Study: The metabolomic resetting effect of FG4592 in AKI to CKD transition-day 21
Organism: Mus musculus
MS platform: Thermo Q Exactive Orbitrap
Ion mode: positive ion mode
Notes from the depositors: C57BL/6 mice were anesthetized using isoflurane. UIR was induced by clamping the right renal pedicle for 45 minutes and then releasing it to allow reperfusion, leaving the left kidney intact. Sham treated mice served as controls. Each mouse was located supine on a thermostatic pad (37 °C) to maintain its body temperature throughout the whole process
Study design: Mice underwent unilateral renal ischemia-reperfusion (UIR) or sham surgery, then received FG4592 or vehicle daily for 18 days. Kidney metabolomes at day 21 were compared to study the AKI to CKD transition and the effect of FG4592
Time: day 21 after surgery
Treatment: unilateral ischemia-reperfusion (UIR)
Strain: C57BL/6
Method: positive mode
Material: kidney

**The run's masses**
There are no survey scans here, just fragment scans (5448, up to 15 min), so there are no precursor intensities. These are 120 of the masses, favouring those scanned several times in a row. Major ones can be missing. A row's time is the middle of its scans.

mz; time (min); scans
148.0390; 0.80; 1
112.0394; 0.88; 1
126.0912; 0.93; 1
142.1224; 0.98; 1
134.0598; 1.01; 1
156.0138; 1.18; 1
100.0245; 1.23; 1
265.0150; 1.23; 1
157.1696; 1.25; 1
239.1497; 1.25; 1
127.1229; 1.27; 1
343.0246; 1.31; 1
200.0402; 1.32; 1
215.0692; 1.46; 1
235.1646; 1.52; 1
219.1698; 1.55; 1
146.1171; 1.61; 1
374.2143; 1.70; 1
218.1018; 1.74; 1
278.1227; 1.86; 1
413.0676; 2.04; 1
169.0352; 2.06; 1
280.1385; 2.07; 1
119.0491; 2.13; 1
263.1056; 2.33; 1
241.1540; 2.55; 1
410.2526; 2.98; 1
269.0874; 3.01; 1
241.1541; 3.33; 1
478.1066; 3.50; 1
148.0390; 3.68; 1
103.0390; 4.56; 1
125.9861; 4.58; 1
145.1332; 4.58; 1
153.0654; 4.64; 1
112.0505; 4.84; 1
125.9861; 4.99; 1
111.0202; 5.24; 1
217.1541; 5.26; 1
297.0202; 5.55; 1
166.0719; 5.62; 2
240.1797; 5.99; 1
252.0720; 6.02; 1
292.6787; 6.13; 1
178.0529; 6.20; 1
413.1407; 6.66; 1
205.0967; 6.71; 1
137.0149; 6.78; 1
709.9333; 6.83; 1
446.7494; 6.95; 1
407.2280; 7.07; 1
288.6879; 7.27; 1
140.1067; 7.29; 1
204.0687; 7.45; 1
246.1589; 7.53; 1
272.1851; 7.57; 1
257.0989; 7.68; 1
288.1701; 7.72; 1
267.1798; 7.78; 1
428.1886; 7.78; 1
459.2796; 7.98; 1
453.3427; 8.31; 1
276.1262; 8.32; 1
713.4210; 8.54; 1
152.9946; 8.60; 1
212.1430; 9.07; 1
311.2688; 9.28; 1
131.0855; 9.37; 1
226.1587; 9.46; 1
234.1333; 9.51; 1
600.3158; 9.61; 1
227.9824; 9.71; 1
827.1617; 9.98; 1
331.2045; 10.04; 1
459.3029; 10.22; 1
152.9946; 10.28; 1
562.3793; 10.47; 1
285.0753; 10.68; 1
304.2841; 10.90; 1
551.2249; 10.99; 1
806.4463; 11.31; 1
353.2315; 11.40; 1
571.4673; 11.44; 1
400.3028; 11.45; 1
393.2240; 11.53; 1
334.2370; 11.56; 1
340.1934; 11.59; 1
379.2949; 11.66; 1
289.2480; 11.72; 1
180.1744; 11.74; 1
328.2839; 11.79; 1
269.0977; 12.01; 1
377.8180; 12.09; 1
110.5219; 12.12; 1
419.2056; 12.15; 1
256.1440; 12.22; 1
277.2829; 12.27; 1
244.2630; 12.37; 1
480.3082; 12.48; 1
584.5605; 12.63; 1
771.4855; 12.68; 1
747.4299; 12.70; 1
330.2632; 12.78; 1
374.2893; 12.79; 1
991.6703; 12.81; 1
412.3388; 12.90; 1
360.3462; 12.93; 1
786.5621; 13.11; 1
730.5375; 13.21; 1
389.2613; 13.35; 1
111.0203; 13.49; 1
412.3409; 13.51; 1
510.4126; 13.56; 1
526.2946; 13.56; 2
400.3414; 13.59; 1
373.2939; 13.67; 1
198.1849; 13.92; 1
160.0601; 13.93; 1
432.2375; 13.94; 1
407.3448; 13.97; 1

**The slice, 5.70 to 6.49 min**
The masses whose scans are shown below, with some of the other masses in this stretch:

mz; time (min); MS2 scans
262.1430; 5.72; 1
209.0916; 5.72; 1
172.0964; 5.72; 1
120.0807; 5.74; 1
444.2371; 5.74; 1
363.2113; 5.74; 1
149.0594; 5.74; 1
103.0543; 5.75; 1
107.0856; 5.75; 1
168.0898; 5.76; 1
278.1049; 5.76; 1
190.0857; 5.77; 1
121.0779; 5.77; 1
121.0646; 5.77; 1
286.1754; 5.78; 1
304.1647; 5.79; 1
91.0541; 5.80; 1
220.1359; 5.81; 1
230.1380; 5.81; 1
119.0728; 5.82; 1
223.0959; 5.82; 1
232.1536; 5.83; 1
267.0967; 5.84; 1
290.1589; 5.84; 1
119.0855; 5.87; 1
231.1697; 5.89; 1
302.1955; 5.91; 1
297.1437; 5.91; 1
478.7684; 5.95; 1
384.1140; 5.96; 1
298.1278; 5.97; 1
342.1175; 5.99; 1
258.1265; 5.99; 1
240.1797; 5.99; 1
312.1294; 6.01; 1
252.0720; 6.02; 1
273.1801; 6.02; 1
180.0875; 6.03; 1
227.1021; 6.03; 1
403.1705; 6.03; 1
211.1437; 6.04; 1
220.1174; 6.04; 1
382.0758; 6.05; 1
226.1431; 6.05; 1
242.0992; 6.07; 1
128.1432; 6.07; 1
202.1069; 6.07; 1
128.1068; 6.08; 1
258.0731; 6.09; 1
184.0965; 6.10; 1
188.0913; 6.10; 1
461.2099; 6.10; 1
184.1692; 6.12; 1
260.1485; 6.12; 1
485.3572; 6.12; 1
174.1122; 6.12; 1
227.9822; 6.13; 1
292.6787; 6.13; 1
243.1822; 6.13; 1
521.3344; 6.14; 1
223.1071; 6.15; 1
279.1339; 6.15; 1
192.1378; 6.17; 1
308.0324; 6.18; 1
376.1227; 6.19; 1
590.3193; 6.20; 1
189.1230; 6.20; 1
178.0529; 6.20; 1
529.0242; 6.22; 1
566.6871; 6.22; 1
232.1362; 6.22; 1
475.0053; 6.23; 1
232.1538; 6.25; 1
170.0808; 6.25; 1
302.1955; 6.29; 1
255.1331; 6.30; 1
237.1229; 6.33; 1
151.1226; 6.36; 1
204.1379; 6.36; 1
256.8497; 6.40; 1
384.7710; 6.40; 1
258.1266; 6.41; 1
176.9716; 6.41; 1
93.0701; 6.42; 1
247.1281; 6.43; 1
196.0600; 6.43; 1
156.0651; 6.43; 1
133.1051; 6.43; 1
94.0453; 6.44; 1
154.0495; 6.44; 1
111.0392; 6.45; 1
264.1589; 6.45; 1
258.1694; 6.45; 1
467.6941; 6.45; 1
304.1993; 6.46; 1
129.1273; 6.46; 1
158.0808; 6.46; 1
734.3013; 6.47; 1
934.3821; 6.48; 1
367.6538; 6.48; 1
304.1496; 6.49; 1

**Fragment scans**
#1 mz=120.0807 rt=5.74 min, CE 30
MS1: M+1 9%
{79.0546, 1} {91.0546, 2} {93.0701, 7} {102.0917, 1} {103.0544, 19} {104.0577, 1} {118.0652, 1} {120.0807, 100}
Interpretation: Ion formula C8H10N+; adduct and structure open. Confidence 1.00.
Assigned peaks:
120.0807: precursor
103.0544: C8H7+ (NH3 lost)
93.0701: C7H9+ (HCN lost)
91.0546: C7H7+ (CH3N lost)

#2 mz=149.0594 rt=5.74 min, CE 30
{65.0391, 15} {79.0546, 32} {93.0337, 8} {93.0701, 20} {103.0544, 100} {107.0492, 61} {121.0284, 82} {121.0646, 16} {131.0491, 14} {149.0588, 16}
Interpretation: Ion formula C9H9O2+; adduct and structure open. Confidence 1.00.
Assigned peaks:
149.0588: precursor
131.0491: C9H7O+ (H2O lost)
121.0646: C8H9O+ (CO lost)
121.0284: C7H5O2+ (C2H4 lost)
107.0492: C7H7O+ (C2H2O lost)
103.0544: C8H7+ (CH2O2 lost)
93.0701: C7H9+ (C2O2 lost)
93.0337: C6H5O+ (C3H4O lost)
79.0546: C6H7+ (C3H2O2 lost)
65.0391: C5H5+ (C4H4O2 lost)

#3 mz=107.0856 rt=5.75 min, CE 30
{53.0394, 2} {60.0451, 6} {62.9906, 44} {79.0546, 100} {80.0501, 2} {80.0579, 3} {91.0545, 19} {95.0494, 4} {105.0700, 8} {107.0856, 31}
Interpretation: Ion formula C8H11+; adduct and structure open. Possibly formed in the source. Confidence 0.94.
Assigned peaks:
107.0856: precursor
91.0545: C7H7+ (CH4 lost)
79.0546: C6H7+ (C2H4 lost)

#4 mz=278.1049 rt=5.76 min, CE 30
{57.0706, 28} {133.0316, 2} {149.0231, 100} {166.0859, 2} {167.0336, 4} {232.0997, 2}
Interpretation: C11H20NO5S+ fits the precursor's mass; [M+H]+ of C11H19NO5S. Structure not assigned.
Assigned peaks:
149.0231: C8H5O3+
57.0706: C4H9+

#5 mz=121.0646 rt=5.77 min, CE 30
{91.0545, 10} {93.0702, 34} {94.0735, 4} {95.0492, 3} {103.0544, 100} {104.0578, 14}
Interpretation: Ion formula C8H9O+; adduct and structure open. Confidence 1.00.
Assigned peaks:
103.0544: C8H7+ (H2O lost)
93.0702: C7H9+ (CO lost)
91.0545: C7H7+ (CH2O lost)

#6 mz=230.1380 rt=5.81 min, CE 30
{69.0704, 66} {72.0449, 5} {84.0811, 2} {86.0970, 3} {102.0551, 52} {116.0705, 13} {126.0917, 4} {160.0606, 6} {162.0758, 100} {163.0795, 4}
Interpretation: Ion formula C11H20NO4+; adduct and structure open. Confidence 0.99.
Assigned peaks:
162.0758: C6H12NO4+ (C5H8 lost)
160.0606: C6H10NO4+ (C5H10 lost)
116.0705: C5H10NO2+ (C6H10O2 lost)
102.0551: C4H8NO2+ (C7H12O2 lost)
72.0449: C3H6NO+ (C8H14O3 lost)
69.0704: C5H9+ (C6H11NO4 lost)

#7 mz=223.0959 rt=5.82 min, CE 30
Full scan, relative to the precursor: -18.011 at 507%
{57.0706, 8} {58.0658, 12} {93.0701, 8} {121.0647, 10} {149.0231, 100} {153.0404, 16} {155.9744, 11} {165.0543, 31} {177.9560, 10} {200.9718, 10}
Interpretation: Ion formula C12H15O4+; adduct and structure open. Confidence 0.98.
Structure candidates for C12H14O4 [M+H]+, most likely first:
Monobutyl phthalate, CCCCOC(=O)c1ccccc1C(=O)O, p=0.17
Diethyl phthalate, CCOC(=O)c1ccccc1C(=O)OCC, p=0.09
other, p=0.74
Assigned peaks:
165.0543: C9H9O3+ (C3H6O lost)
149.0231: C8H5O3+ (C4H10O lost)
121.0647: C8H9O+ (C4H6O3 lost)
93.0701: C7H9+ (C5H6O4 lost)
57.0706: C4H9+ (C8H6O4 lost)

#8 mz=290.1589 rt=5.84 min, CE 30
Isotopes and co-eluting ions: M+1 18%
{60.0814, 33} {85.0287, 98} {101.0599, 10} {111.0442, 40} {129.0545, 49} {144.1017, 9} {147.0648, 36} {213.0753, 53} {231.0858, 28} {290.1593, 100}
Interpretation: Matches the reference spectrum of CAR 6:1;O2: C13H23NO6, ion [M+H]+.
Assigned peaks:
290.1593: precursor
231.0858: C10H15O6+ (C3H9N lost)
213.0753: C10H13O5+
144.1017: C7H14NO2+ (C6H10O4 lost)
129.0545: C6H9O3+ (C7H15NO3 lost)
111.0442: C6H7O2+ (C7H17NO4 lost)
85.0287: C4H5O2+
60.0814: C3H10N+

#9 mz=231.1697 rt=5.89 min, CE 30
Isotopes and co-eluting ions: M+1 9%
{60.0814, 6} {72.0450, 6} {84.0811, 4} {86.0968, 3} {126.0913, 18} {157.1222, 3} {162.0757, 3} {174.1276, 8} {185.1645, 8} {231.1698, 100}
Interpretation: Ion formula C11H23N2O3+; adduct and structure open. Confidence 0.95.
Assigned peaks:
231.1698: precursor
185.1645: C10H21N2O+ (CH2O2 lost)
157.1222: C9H17O2+ (C2H6N2O lost)
126.0913: C7H12NO+ (C4H11NO2 lost)
86.0968: C5H12N+ (C6H11NO3 lost)
84.0811: C5H10N+ (C6H13NO3 lost)
72.0450: C3H6NO+ (C8H17NO2 lost)
60.0814: C3H10N+ (C8H13NO3 lost)

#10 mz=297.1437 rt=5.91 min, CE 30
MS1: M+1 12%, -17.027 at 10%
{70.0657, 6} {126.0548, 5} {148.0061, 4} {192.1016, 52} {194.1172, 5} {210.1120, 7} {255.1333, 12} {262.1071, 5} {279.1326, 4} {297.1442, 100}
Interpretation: Tentative composition C14H21N2O5+. Another ion of the same compound would help confirm this. Confidence 0.88.
Assigned peaks:
297.1442: precursor
262.1071: C14H16NO4+ (H2O + NH3 lost)
210.1120: C11H16NO3+ (C3H5NO2 lost)
194.1172: C11H16NO2+ (C3H5NO3 lost)
192.1016: C11H14NO2+ (C3H7NO3 lost)
126.0548: C6H8NO2+ (C8H13NO3 lost)
70.0657: C4H8N+

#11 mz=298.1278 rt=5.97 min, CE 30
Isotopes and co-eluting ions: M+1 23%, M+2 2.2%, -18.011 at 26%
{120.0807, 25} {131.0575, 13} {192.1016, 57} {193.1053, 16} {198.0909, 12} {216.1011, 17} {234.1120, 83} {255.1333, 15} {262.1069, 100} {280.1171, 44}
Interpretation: C14H20NO6+; most likely C14H19NO6 as [M+H]+. No structure assigned. Confidence 0.89.
Structure candidates for C14H19NO6 [M+H]+, most likely first:
O=C(O)C(Cc1ccccc1)NCC(=O)C(O)C(O)CO, p=0.22
O=C(O)C(Cc1ccccc1)NCC1(O)OCC(O)C1O, p=0.18
O=CC(NC(Cc1ccccc1)C(=O)O)C(O)C(O)CO (in silico), p=0.03
other, p=0.57
Assigned peaks:
262.1069: C14H16NO4+ (2 H2O lost)
234.1120: C13H16NO3+ (CH2O2 + H2O lost)
198.0909: C13H12NO+
192.1016: C11H14NO2+ (C3H6O4 lost)
120.0807: C8H10N+ (C6H10O6 lost)

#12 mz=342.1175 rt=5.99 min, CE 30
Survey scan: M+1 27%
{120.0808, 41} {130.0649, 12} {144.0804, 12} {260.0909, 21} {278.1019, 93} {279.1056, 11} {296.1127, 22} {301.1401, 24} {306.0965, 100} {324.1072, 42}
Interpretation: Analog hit: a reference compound | O=CC(NC(Cc1ccccc1)C(=O)O)C(O)C(O)C(O)CO | [M+H]+ | delta +13.9793 | +O -H2. Formula C15H19NO8, [M+H]+. The scaffold is a hypothesis.
Assigned peaks:
324.1072: C15H18NO7+ (H2O lost)
306.0965: C15H16NO6+ (2 H2O lost)
296.1127: C14H18NO6+ (CH2O2 lost)
278.1019: C14H16NO5+ (CH2O2 + H2O lost)
144.0804: C10H10N+ (C5H10O8 lost)
130.0649: C9H8N+
120.0808: C8H10N+

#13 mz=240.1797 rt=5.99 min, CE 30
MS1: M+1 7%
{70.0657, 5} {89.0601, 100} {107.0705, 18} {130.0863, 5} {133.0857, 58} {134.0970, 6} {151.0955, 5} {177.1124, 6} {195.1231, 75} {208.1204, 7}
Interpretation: Likely 3,6,9,12-Tetraoxatetradecan-1-ol, CCOCCOCCOCCOCCO (C10H22O5, [M+NH4]+). Confidence 0.70.
Structure candidates for C10H22O5 [M+NH4]+, most likely first:
3,6,9,12-Tetraoxatetradecan-1-ol, CCOCCOCCOCCOCCO, p=0.70
other, p=0.30
Assigned peaks:
195.1231: C8H19O5+ (C2H7N lost)
177.1124: C8H17O4+
107.0705: C4H11O3+ (piece *OCCOCCO)
89.0601: C4H9O2+

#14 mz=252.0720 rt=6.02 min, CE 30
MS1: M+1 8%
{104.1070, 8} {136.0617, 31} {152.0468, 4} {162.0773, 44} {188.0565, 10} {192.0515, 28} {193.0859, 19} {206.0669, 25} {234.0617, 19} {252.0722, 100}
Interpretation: Ion formula C9H10N5O4+; adduct and structure open. Confidence 1.00.
Assigned peaks:
252.0722: precursor
234.0617: C9H8N5O3+ (H2O lost)
206.0669: C8H8N5O2+ (CH2O2 lost)
192.0515: C7H6N5O2+ (C2H4O2 lost)
188.0565: C8H6N5O+ (CH2O2 + H2O lost)
162.0773: C7H8N5+ (C2H2O4 lost)
136.0617: C5H6N5+ (C4H4O4 lost)

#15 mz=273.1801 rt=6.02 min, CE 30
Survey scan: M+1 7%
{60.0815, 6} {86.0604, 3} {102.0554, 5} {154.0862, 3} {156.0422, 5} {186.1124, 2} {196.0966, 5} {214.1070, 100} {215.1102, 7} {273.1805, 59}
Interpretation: Tentative composition C13H25N2O4+. Confidence 0.64.
Assigned peaks:
273.1805: precursor
214.1070: C10H16NO4+ (C3H9N lost)
196.0966: C10H14NO3+
102.0554: C4H8NO2+ (C9H17NO2 lost)
60.0815: C3H10N+

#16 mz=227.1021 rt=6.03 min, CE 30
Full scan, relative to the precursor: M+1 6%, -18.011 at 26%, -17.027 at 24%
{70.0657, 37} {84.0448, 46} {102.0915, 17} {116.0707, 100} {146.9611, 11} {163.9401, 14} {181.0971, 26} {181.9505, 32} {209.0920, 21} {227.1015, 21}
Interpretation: Formula C10H14N2O4, ion [M+H]+. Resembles PyroGlu-Pro (C1CCC(C(=O)O)N1C(=O)C1CCC(=O)N1) but not peak for peak; possibly an isomer.
Assigned peaks:
227.1015: precursor
209.0920: C10H13N2O3+ (H2O lost)
181.0971: C9H13N2O2+ (CH2O2 lost)
116.0707: C5H10NO2+ (C5H5NO2 lost)
84.0448: C4H6NO+ (C6H9NO3 lost)
70.0657: C4H8N+ (C6H7NO4 lost)

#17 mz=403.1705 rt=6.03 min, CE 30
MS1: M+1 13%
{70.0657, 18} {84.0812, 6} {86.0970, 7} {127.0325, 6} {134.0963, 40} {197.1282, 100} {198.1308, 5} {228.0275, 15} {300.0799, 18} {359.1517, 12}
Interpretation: Candidate ion formulas, none certain: C17H27N2O9+ 0.64. Assuming C17H27N2O9+: fragments: 197.1282 C10H17N2O2+, 134.0963 C9H12N+, 86.0970 C5H12N+, 84.0812 C5H10N+, 70.0657 C4H8N+.

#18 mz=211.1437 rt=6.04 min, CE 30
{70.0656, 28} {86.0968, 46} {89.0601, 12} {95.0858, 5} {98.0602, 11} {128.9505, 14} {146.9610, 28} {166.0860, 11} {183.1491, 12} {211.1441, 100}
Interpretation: Low-mass fragments fit 98.0602 C5H8NO+, 95.0858 C7H11+, 89.0601 C4H9O2+, 86.0968 C5H12N+, 70.0656 C4H8N+. The spectrum may be mixed.

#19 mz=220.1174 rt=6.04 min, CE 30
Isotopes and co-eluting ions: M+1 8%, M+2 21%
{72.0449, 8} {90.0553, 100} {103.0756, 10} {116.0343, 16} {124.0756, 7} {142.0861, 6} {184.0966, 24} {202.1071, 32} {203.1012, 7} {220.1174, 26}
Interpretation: pantothenic acid, C9H17NO5, [M+H]+, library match (level 2). SMILES CC(C)(CO)C(O)C(=O)NCCC(=O)O.
Assigned peaks:
220.1174: precursor
202.1071: C9H16NO4+ (H2O lost)
184.0966: C9H14NO3+ (2 H2O lost)
142.0861: C7H12NO2+ (C2H6O3 lost)
124.0756: C7H10NO+
116.0343: C4H6NO3+ (piece *C(=O)NCCC(=O)O)
103.0756: C5H11O2+ (piece *C(O)C(C)(C)CO)
90.0553: C3H8NO2+ (C6H10O3 lost)
72.0449: C3H6NO+ (C6H12O4 lost)

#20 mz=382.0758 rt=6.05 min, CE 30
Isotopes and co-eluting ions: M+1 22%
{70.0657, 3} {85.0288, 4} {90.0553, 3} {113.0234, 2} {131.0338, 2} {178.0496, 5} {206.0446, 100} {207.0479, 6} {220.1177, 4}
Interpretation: C16H16NO10+; most likely C16H15NO10 as [M+H]+. No structure assigned. Confidence 0.98. Likely class: Organooxygen compounds.
Assigned peaks:
206.0446: C10H8NO4+ (C6H8O6 lost)
178.0496: C9H8NO3+

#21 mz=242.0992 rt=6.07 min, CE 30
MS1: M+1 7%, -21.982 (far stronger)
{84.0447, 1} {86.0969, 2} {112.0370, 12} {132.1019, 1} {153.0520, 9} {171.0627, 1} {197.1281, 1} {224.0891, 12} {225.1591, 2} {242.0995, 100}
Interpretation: Elutes with scan 19, and together they fit one molecule, C9H17NO5, as [M+H]+ there and [M+Na]+ here. Level 2: pantothenic acid | C9H17NO5 | [M+Na]+ | CC(C)(CO)C(O)C(=O)NCCC(=O)O.
Assigned peaks:
242.0995: precursor
224.0891: C9H15NNaO4+ (H2O lost)
171.0627: C6H12NaO4+ (C3H5NO lost)
153.0520: C6H10NaO3+ (C3H7NO2 lost)
112.0370: C3H7NNaO2+ (C6H10O3 lost)

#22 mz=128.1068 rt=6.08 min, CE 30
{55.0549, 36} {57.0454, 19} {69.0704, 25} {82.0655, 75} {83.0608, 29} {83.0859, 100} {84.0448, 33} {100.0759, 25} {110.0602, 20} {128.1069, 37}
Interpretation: Ion formula C7H14NO+; adduct and structure open. Confidence 1.00.
Assigned peaks:
128.1069: precursor
100.0759: C5H10NO+ (C2H4 lost)
84.0448: C4H6NO+ (C3H8 lost)
83.0859: C6H11+ (CH3NO lost)
82.0655: C5H8N+ (C2H6O lost)
69.0704: C5H9+ (C2H5NO lost)
55.0549: C4H7+ (C3H7NO lost)

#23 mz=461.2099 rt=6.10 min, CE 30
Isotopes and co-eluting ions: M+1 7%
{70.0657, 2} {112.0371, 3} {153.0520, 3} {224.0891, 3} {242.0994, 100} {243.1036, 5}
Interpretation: Comes out with scan 19, and together they fit one molecule, C9H17NO5, as [M+H]+ there and [2M+Na]+ here. That would make the ion C18H34N2NaO10+.
Assigned peaks:
242.0994: C9H17NNaO5+

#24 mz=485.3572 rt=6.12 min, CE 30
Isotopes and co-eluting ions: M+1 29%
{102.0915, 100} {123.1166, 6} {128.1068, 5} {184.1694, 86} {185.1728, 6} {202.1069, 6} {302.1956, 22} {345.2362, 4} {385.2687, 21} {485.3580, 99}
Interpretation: C26H49N2O6+; most likely C26H48N2O6 as [M+H]+. No structure assigned. Confidence 0.99.
Structure candidates for C26H48N2O6 [M+H]+, most likely first:
CC1(C)CC(OC(=O)CCC(=O)OC2CC(C)(C)N(CCO)C(C)(C)C2)CC(C)(C)N1CCO, p=0.49
CCON1C(C)(C)CC(OC(=O)CCC(=O)OC2CC(C)(C)N(OCC)C(C)(C)C2)CC1(C)C, p=0.05
other, p=0.46
Assigned peaks:
485.3580: precursor
302.1956: C15H28NO5+ (C11H21NO lost)
202.1069: C9H16NO4+
184.1694: C11H22NO+
128.1068: C7H14NO+
123.1166: C9H15+
102.0915: C5H12NO+

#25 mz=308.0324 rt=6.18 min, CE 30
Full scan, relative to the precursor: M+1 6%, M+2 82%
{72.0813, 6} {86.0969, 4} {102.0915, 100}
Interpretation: Low-mass fragments fit 102.0915 C5H12NO+, 72.0813 C4H10N+.

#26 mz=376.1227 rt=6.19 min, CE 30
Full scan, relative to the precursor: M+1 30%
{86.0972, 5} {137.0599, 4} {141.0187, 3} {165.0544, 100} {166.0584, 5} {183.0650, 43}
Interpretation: C15H22NO10+; most likely C15H18O10 as [M+NH4]+. No structure assigned. Confidence 1.00. Likely class: Organooxygen compounds.
Structure candidates for C15H18O10 [M+NH4]+, most likely first:
O=C(O)CCc1cc(O)cc(OC2OC(C(=O)O)C(O)C(O)C2O)c1, p=0.08
O=C(CCc1cc(O)cc(O)c1)OC1OC(C(=O)O)C(O)C(O)C1O (in silico), p=0.03
other, p=0.89
Assigned peaks:
183.0650: C9H11O4+ (C6H11NO6 lost)
165.0544: C9H9O3+

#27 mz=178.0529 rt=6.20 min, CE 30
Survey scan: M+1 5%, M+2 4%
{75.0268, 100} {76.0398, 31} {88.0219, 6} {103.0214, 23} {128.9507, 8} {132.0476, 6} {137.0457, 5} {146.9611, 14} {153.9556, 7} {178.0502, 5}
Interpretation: C6H12NO3S+; most likely C6H11NO3S as [M+H]+. No structure assigned. Confidence 0.99.
Assigned peaks:
132.0476: C5H10NOS+ (CH2O2 lost)
103.0214: C4H7OS+ (C2H5NO2 lost)
88.0219: C3H6NS+ (C3H6O3 lost)
76.0398: C2H6NO2+ (C4H6OS lost)
75.0268: C3H7S+ (C3H5NO3 lost)

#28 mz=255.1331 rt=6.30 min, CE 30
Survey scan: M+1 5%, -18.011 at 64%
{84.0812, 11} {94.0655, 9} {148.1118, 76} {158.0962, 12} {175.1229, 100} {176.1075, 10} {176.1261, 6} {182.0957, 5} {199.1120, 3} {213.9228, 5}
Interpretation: [M+H]+ of C12H18N2O4; best candidate, uncertain: pyrraline, NC(CCCCn1c(C=O)ccc1CO)C(=O)O. Confidence 0.69. Likely class: Carboxylic acids and derivatives.
Structure candidates for C12H18N2O4 [M+H]+, most likely first:
pyrraline, NC(CCCCn1c(C=O)ccc1CO)C(=O)O, p=0.69
NC(CCCCc1cc(CO)[nH]c1C=O)C(=O)O, p=0.04
other, p=0.27
Assigned peaks:
176.1075: C11H14NO+ (CH5NO3 lost)
175.1229: C11H15N2+ (CH4O4 lost)
158.0962: C11H12N+
148.1118: C10H14N+ (C2H5NO4 lost)
94.0655: C6H8N+ (C6H11NO4 lost)
84.0812: C5H10N+ (C7H9NO4 lost)

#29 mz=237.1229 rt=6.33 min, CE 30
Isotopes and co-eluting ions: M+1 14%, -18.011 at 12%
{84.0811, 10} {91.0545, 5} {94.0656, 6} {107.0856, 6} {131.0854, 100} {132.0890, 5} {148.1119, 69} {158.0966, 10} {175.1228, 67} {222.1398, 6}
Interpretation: Appears at about the same time as scan 28, and the two masses fit one molecule, C12H18N2O4, as [M+H]+ there and [M+H-H2O]+ here. The ion is then C12H17N2O3+.
Assigned peaks:
175.1228: C11H15N2+ (CH2O3 lost)
158.0966: C11H12N+ (CH5NO3 lost)
148.1119: C10H14N+ (C2H3NO3 lost)
131.0854: C10H11+ (C2H6N2O3 lost)
107.0856: C8H11+ (C4H6N2O3 lost)
94.0656: C6H8N+ (C6H9NO3 lost)
91.0545: C7H7+ (C5H10N2O3 lost)
84.0811: C5H10N+ (C7H7NO3 lost)

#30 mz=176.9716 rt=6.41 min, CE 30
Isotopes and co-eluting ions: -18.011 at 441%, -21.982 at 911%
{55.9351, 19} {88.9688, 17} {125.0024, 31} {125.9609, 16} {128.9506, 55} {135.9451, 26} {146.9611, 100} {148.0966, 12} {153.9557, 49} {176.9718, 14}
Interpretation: Reads as inorganic or metal-containing ion. Confidence 0.80.

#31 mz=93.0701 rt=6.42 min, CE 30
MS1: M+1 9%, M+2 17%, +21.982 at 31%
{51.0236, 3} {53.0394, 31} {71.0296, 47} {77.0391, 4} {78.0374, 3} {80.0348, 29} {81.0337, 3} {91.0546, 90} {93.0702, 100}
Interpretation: Tentative composition C7H9+. Possibly formed in the source.

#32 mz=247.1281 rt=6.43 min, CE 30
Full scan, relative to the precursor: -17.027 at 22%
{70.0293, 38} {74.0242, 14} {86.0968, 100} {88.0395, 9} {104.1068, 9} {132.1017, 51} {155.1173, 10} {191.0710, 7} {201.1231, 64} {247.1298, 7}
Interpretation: C10H19N2O5+; most likely C10H18N2O5 as [M+H]+. No structure assigned. Confidence 0.99.
Structure candidates for C10H18N2O5 [M+H]+, most likely first:
beta-Aspartylleucine, CC(C)CC(NC(=O)CC(N)C(=O)O)C(=O)O, p=0.43
Asp-Ile, CCC(C)C(NC(=O)C(N)CC(=O)O)C(=O)O, p=0.03
other, p=0.54
Assigned peaks:
247.1298: precursor
201.1231: C9H17N2O3+ (CH2O2 lost)
155.1173: C8H15N2O+ (C2H4O4 lost)
132.1017: C6H14NO2+ (C4H5NO3 lost)
104.1068: C5H14NO+ (C5H5NO4 lost)
88.0395: C3H6NO2+ (C7H13NO3 lost)
86.0968: C5H12N+ (C5H7NO5 lost)
74.0242: C2H4NO2+ (C8H15NO3 lost)
70.0293: C3H4NO+ (C7H15NO4 lost)

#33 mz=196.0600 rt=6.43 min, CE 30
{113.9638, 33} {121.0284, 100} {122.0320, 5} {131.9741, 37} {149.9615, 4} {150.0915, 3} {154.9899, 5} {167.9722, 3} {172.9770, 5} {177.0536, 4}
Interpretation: Ion formula C9H10NO4+; adduct and structure open. Confidence 1.00.
Assigned peaks:
121.0284: C7H5O2+ (C2H5NO2 lost)

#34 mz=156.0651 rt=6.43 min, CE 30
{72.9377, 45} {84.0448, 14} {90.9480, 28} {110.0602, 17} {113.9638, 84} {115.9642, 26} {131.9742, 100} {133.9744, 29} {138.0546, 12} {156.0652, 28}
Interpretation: Tentative composition C7H10NO3+. Another ion of the same compound would help confirm this. Much of the strong signal is not assigned to this ion. The spectrum may be mixed.

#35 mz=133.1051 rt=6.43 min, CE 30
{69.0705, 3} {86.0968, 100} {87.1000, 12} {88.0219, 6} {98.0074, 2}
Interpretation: C6H14NO2+; most likely C6H13NO2 as [M+H]+. No structure assigned. The selected precursor is its M+1 isotope peak. Confidence 0.92. The spectrum may be mixed.

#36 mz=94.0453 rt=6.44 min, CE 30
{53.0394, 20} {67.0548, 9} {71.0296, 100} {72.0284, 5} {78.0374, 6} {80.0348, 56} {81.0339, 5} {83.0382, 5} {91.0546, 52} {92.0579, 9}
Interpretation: No confident match or formula.

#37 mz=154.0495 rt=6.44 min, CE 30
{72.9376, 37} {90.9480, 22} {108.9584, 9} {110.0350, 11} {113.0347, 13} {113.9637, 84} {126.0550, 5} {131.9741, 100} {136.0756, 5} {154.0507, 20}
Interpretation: Tentative composition C7H8NO3+. Much of the strong signal is not assigned to this ion. The spectrum may be mixed.

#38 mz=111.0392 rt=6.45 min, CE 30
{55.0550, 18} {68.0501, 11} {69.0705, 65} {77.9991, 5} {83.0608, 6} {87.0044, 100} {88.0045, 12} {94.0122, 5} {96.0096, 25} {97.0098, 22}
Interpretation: No annotation. The spectrum may be mixed.

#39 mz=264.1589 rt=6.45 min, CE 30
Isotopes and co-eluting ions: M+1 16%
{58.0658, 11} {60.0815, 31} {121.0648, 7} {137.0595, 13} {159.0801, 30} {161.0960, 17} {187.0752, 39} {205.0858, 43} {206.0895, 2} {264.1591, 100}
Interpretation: Ion formula C15H22NO3+; adduct and structure open. Confidence 1.00.
Assigned peaks:
264.1591: precursor
205.0858: C12H13O3+ (C3H9N lost)
187.0752: C12H11O2+
161.0960: C11H13O+ (C4H9NO2 lost)
159.0801: C11H11O+ (C4H11NO2 lost)
137.0595: C8H9O2+ (C7H13NO lost)
121.0648: C8H9O+ (C7H13NO2 lost)
60.0815: C3H10N+
58.0658: C3H8N+

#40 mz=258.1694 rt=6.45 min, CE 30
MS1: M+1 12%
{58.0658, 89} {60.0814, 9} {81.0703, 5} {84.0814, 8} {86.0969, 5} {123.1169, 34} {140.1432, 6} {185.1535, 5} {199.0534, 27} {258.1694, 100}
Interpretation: Ion formula C13H24NO4+; adduct and structure open. Confidence 0.99.
Structure candidates for C13H23NO4 [M+H]+, most likely first:
4-oxo-4-(2,2,6,6-tetramethylpiperidin-4-yl)oxybutanoic acid, CC1(C)CC(OC(=O)CCC(=O)O)CC(C)(C)N1, p=0.10
other, p=0.90
Assigned peaks:
258.1694: precursor
185.1535: C11H21O2+ (C2H3NO2 lost)
140.1432: C9H18N+ (C4H6O4 lost)
123.1169: C9H15+ (C4H9NO4 lost)
86.0969: C5H12N+ (C8H12O4 lost)
84.0814: C5H10N+ (C8H14O4 lost)
81.0703: C6H9+ (C7H15NO4 lost)
60.0814: C3H10N+ (C10H14O4 lost)
58.0658: C3H8N+

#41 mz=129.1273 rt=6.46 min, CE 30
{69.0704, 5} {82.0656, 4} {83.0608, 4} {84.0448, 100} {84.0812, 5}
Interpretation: Tentative composition C8H17O+. Another ion of the same compound would help confirm this. Much of the strong signal is not assigned to this ion. The spectrum may be mixed.

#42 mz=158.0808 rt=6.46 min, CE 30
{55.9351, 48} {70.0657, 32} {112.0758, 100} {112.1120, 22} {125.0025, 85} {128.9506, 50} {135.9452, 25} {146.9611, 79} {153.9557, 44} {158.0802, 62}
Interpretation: Likely N-acetylproline, CC(=O)N1CCCC1C(=O)O (C7H11NO3, [M+H]+). The spectrum may be mixed.

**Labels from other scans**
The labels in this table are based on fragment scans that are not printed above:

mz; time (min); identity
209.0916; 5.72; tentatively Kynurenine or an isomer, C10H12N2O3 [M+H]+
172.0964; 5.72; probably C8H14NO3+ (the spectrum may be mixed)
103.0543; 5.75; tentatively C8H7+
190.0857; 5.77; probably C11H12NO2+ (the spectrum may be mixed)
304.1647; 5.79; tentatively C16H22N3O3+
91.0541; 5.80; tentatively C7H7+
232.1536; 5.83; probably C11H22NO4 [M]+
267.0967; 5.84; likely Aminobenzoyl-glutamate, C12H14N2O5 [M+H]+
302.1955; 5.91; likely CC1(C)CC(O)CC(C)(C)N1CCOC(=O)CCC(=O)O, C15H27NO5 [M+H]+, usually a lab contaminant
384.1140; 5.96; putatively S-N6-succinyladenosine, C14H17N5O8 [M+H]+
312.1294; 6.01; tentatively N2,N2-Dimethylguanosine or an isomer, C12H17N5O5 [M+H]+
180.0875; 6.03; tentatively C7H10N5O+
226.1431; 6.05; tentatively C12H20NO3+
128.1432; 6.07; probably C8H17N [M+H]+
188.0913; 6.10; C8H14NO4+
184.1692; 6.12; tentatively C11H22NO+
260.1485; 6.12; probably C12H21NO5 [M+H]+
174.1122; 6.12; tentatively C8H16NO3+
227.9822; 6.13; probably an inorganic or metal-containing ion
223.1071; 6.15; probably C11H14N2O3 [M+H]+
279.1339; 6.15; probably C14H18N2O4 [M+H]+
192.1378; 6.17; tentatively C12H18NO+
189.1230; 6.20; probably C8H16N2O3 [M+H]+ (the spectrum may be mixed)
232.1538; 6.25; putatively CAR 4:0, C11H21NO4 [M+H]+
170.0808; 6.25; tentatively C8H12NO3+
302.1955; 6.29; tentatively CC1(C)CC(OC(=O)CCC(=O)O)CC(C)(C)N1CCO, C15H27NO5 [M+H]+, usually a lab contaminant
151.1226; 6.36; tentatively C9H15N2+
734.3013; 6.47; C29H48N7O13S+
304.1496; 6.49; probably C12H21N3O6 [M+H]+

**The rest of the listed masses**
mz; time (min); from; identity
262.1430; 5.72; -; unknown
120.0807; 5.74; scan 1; C8H10N+
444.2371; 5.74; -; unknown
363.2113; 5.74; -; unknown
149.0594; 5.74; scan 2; C9H9O2+
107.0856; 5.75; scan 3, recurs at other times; C8H11+ (perhaps background, or a peak's tail)
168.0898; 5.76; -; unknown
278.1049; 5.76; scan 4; probably C11H19NO5S [M+H]+
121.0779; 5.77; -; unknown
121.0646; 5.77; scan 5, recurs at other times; C8H9O+ (perhaps background, or a peak's tail)
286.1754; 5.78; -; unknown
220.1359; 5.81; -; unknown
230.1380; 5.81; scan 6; C11H20NO4+
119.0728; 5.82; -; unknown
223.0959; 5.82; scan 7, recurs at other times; C12H15O4+ (perhaps background, or a peak's tail)
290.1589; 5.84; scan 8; putatively CAR 6:1;O2, C13H23NO6 [M+H]+
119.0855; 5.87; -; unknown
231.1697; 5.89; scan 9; C11H23N2O3+
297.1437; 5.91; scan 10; tentatively C14H21N2O5+
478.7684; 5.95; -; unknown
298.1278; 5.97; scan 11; probably C14H19NO6 [M+H]+
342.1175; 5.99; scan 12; probably C15H19NO8 [M+H]+
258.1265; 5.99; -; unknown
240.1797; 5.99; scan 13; likely 3,6,9,12-Tetraoxatetradecan-1-ol, C10H22O5 [M+NH4]+, usually a lab contaminant
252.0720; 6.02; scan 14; C9H10N5O4+
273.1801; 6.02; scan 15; tentatively C13H25N2O4+
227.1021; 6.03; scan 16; tentatively PyroGlu-Pro or an isomer, C10H14N2O4 [M+H]+
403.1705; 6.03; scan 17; unknown
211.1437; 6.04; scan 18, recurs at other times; unknown (perhaps background, or a peak's tail)
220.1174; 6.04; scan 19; putatively pantothenic acid, C9H17NO5 [M+H]+
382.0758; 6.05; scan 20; probably C16H15NO10 [M+H]+
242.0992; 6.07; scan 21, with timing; probably [M+Na]+ of the molecule that gives 220.1174 (putatively pantothenic acid)
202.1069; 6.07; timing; probably [M+H-H2O]+ of the molecule that gives 220.1174 (putatively pantothenic acid)
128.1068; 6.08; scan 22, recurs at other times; C7H14NO+ (perhaps background, or a peak's tail)
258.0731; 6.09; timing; probably [M+K]+ of the molecule that gives 220.1174 (putatively pantothenic acid)
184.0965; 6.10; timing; probably [M+H-2H2O]+ of the molecule that gives 220.1174 (putatively pantothenic acid)
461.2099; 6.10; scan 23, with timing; probably [2M+Na]+ of the molecule that gives 220.1174 (putatively pantothenic acid)
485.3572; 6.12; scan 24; probably C26H48N2O6 [M+H]+
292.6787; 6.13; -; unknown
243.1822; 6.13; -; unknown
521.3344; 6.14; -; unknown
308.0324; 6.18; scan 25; unknown
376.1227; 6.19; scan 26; probably C15H18O10 [M+NH4]+
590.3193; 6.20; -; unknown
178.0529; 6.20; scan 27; probably C6H11NO3S [M+H]+
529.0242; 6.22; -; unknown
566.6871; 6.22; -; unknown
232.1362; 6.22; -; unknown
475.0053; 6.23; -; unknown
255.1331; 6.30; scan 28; tentatively pyrraline, C12H18N2O4 [M+H]+
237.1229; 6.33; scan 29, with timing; probably [M+H-H2O]+ of the molecule that gives 255.1331 (tentatively pyrraline)
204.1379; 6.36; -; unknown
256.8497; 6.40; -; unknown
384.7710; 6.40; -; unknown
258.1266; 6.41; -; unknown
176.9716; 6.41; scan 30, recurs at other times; probably an inorganic or metal-containing ion (perhaps background, or a peak's tail)
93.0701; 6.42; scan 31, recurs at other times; tentatively C7H9+ (perhaps background, or a peak's tail)
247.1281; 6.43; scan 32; probably C10H18N2O5 [M+H]+
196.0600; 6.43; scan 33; C9H10NO4+
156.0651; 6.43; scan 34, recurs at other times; tentatively C7H10NO3+ (the spectrum may be mixed) (perhaps background, or a peak's tail)
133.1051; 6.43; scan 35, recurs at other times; perhaps an isotope peak of C6H14NO2+ (perhaps background, or a peak's tail)
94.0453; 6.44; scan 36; unknown
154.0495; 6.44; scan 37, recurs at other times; tentatively C7H8NO3+ (the spectrum may be mixed) (perhaps background, or a peak's tail)
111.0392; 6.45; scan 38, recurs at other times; unknown (perhaps background, or a peak's tail)
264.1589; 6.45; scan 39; C15H22NO3+
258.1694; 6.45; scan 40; C13H24NO4+
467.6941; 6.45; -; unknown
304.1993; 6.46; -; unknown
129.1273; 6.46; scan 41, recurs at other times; tentatively C8H17O+ (the spectrum may be mixed) (perhaps background, or a peak's tail)
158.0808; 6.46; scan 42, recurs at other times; likely N-acetylproline, C7H11NO3 [M+H]+ (the spectrum may be mixed) (perhaps background, or a peak's tail)
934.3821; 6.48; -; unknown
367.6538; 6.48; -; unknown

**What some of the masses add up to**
- At 6.04 min, 6 masses probably come from one molecule, putatively pantothenic acid (C9H17NO5): 220.1174 [M+H]+, 242.0992 [M+Na]+, 258.0731 [M+K]+, 202.1069 [M+H-H2O]+, 184.0965 [M+H-2H2O]+ and 461.2099 [2M+Na]+.
- At 6.30 min, 2 masses probably come from one molecule, tentatively pyrraline (C12H18N2O4): 255.1331 [M+H]+ and 237.1229 [M+H-H2O]+.